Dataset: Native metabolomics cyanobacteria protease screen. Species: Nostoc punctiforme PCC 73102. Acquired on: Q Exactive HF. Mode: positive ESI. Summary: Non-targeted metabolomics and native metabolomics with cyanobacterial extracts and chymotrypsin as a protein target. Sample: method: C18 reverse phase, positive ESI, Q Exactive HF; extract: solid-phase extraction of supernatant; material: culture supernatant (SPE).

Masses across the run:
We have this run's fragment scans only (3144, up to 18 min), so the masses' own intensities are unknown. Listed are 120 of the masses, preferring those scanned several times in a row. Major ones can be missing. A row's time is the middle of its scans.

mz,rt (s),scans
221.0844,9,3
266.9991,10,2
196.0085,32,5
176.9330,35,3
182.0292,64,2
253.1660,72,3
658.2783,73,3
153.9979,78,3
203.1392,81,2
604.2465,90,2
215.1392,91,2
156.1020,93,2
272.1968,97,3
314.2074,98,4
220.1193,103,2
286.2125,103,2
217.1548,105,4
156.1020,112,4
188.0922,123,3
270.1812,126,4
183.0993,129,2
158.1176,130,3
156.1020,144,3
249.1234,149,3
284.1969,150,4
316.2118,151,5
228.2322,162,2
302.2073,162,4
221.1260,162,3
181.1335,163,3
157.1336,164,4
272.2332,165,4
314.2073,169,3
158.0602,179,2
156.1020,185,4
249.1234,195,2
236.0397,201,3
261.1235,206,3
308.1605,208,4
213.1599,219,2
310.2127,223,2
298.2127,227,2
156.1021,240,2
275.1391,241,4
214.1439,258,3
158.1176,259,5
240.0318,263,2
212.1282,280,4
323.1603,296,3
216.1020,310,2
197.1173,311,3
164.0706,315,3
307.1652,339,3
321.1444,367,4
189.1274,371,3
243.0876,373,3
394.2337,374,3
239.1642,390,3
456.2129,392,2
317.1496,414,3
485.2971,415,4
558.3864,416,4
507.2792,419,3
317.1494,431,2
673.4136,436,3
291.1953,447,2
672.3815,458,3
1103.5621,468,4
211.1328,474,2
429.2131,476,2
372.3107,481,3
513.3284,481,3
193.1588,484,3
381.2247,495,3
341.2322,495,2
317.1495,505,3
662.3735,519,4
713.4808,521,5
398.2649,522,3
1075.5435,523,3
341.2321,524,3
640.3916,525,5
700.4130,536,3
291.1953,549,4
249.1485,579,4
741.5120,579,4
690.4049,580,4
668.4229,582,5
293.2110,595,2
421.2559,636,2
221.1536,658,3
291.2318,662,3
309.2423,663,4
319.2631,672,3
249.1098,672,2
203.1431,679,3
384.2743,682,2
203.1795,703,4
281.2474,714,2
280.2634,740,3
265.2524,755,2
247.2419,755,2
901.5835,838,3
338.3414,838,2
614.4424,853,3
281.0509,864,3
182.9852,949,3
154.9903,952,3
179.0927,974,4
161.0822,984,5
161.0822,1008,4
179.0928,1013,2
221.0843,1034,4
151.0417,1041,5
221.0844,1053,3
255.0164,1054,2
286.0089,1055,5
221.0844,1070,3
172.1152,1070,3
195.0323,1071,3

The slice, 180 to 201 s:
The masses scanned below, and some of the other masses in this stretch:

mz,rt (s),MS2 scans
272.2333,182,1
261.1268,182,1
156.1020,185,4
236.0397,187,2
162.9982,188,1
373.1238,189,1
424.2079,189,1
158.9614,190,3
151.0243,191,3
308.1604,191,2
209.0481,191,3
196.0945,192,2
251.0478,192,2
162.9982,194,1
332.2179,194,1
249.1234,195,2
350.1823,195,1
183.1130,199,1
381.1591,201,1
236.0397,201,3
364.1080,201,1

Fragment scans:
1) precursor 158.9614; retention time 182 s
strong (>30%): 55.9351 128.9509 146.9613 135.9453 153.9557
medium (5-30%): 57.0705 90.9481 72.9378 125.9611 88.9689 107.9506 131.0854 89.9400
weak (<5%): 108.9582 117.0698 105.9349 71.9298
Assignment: Likely salt cluster ion. (p = 0.80)

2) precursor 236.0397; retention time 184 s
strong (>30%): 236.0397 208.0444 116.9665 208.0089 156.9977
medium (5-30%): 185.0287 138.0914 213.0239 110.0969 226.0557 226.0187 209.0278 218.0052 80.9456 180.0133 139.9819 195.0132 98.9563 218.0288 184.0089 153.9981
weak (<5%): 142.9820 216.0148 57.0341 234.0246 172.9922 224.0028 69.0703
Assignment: Losses from the precursor: H2O to 218.0288, CO to 208.0444, C2H4 to 208.0089.

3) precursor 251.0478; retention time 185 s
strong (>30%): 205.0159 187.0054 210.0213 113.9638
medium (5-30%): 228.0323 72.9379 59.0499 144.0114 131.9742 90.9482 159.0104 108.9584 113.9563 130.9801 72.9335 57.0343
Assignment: Likely iron adduct ion: FeC10H15N2O2+. (p = 0.57)

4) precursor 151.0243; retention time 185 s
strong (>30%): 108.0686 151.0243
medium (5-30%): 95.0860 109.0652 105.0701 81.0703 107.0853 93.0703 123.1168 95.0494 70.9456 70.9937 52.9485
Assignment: No confident match or formula.

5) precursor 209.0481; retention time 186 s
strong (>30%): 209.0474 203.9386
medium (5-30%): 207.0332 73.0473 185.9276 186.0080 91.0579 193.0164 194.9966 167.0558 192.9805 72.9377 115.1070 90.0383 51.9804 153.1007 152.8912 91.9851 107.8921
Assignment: Likely inorganic or metal-containing ion. This scan alone may not settle the call. (p = 0.78)

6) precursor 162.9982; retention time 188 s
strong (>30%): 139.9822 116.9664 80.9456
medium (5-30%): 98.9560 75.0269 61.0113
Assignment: Likely inorganic or metal-containing ion. (p = 0.80)

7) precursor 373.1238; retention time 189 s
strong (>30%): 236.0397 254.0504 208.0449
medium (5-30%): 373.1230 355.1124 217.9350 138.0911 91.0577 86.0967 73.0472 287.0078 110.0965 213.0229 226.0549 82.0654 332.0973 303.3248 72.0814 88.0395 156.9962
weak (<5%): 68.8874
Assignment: Fragments with one fitting formula: 110.0965 C7H12N+, 88.0395 C3H6NO2+, 86.0967 C5H12N+, 82.0654 C5H8N+, 72.0814 C4H10N+. Commonly read as 86.0967 (leucine or isoleucine immonium), though other structures fit.

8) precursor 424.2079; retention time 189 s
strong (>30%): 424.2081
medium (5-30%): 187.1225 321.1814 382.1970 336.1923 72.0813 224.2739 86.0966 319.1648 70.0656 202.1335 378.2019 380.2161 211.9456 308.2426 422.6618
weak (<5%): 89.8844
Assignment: Fragments with one fitting formula: 86.0966 C5H12N+, 72.0813 C4H10N+, 70.0656 C4H8N+. Commonly read as 86.0966 (leucine or isoleucine immonium), 70.0656 (proline immonium), though other structures fit.

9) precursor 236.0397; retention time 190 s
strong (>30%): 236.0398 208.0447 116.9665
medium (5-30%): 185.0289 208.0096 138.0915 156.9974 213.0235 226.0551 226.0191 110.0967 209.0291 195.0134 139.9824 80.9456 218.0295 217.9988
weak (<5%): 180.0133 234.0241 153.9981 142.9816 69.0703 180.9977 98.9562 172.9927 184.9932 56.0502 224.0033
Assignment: Losses from the precursor: H2O to 218.0295, HCN to 209.0291, CO to 208.0447, C2H4 to 208.0096.

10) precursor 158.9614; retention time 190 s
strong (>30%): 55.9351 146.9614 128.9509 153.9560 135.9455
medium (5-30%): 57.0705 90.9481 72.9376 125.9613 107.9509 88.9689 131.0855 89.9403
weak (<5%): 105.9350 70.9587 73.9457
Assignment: Likely salt cluster ion. (p = 0.80)

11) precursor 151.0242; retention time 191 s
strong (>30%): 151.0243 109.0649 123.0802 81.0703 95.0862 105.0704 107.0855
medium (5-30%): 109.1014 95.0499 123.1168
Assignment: Tentative composition C4H7O6+. Possibly formed in the source. Much of the strong signal is not assigned to this ion.

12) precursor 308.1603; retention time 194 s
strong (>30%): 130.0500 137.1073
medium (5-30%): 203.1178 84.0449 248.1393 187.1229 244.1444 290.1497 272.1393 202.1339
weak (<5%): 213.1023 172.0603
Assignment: C15H22N3O4+; most likely C15H21N3O4 as [M+H]+. No structure assigned. (p = 0.99). Class: Carboxylic acids and derivatives.
Annotated peaks: 84.0449 C4H6NO+; 130.0500 C5H8NO3+ loss of C10H14N2O; 137.1073 C8H13N2+ loss of C7H9NO4; 172.0603 C7H10NO4+ loss of C8H12N2; 187.1229 C12H15N2+ loss of C3H7NO4; 202.1339 C12H16N3+ loss of C3H6O4; 203.1178 C12H15N2O+ loss of C3H7NO3; 213.1023 C13H13N2O+; 244.1444 C14H18N3O+ loss of CH2O2 + H2O; 248.1393 C13H18N3O2+ loss of C2H4O2; 272.1393 C15H18N3O2+ loss of 2 H2O; 290.1497 C15H20N3O3+ loss of H2O

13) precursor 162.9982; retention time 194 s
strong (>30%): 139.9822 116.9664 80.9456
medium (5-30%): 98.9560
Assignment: Likely inorganic or metal-containing ion. (p = 0.80)

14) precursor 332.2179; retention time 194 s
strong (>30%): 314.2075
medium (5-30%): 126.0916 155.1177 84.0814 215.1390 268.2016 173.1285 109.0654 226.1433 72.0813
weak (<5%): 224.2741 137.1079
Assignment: Ion formula C15H30N3O5+; adduct and structure open. (p = 0.90).
Annotated peaks: 72.0813 C4H10N+; 84.0814 C5H10N+; 109.0654 C7H9O+; 126.0916 C7H12NO+; 137.1079 C8H13N2+ loss of C7H17NO5; 155.1177 C8H15N2O+ loss of C7H15NO4; 173.1285 C8H17N2O2+ loss of C7H13NO3; 215.1390 C10H19N2O3+ loss of C5H11NO2; 268.2016 C14H26N3O2+ loss of CH2O2 + H2O; 314.2075 C15H28N3O4+ loss of H2O
Ranked candidates for C15H29N3O5 [M+H]+: Thr-Val-Leu, CC(C)CC(NC(=O)C(NC(=O)C(N)C(C)O)C(C)C)C(=O)O: 0.16; Val-Thr-Leu, CC(C)CC(NC(=O)C(NC(=O)C(N)C(C)C)C(C)O)C(=O)O: 0.08; something else: 0.76

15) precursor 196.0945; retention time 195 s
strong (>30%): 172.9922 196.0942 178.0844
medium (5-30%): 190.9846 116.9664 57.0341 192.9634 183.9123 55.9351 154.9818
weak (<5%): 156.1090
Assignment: Ion formula C8H15NNaO3+; adduct and structure open. This ion alone may not settle the call.

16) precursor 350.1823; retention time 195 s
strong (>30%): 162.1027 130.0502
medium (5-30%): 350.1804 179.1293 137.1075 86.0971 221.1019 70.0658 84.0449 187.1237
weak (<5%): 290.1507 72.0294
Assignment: Ranked ion formulas (unconfirmed): C16H24N5O4+ 0.67. Top candidate: [M+H]+ of C16H23N5O4. Assuming C16H24N5O4+: fragment formulas: 290.1507 C15H20N3O3+, 187.1237 C12H15N2+, 179.1293 C9H15N4+, 162.1027 C9H12N3+, 137.1075 C8H13N2+, 130.0502 C5H8NO3+, 86.0971 C5H12N+, 84.0449 C4H6NO+, 70.0658 C4H8N+.

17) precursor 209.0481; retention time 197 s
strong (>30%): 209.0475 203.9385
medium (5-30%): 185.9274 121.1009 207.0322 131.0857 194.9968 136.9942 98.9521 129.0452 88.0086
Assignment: Likely inorganic or metal-containing ion. (p = 0.80)

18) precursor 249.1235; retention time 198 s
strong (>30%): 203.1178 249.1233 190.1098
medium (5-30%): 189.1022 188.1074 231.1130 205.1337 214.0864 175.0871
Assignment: C13H17N2O3+; most likely C13H16N2O3 as [M+H]+. No structure assigned. (p = 0.71).
Annotated peaks: 175.0871 C10H11N2O+ loss of C3H6O2; 188.1074 C12H14NO+ loss of CH3NO2; 189.1022 C11H13N2O+ loss of C2H4O2; 190.1098 C11H14N2O+•; 203.1178 C12H15N2O+ loss of CH2O2; 205.1337 C12H17N2O+ loss of CO2; 214.0864 C13H12NO2+ loss of H2O + NH3; 231.1130 C13H15N2O2+ loss of H2O; 249.1233 C13H17N2O3+ (precursor)

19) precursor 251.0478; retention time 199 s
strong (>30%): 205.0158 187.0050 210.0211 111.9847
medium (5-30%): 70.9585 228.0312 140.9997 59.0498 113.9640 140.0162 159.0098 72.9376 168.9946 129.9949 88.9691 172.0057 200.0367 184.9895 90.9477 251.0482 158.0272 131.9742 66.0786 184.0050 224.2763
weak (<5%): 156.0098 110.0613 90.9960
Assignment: Likely iron adduct ion: FeC10H15N2O2+. (p = 0.57)

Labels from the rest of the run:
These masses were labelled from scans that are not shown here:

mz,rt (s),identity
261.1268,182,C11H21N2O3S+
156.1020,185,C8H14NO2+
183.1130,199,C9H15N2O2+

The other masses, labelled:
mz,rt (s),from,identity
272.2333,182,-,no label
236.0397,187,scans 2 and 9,no label
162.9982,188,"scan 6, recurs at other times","probably an inorganic or metal-containing ion (perhaps background, or a peak's tail)"
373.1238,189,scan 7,no label
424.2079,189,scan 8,no label
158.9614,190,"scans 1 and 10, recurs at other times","probably a salt cluster ion (perhaps background, or a peak's tail)"
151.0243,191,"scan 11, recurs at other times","tentatively C4H7O6+ (the spectrum may be mixed) (perhaps background, or a peak's tail)"
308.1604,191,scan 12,probably C15H21N3O4 [M+H]+
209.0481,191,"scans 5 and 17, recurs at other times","probably an inorganic or metal-containing ion (perhaps background, or a peak's tail)"
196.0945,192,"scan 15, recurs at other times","probably C8H15NNaO3+ (perhaps background, or a peak's tail)"
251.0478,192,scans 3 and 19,probably an iron adduct ion
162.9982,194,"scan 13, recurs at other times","probably an inorganic or metal-containing ion (perhaps background, or a peak's tail)"
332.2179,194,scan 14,C15H30N3O5+
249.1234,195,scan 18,probably C13H16N2O3 [M+H]+
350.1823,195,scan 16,no label
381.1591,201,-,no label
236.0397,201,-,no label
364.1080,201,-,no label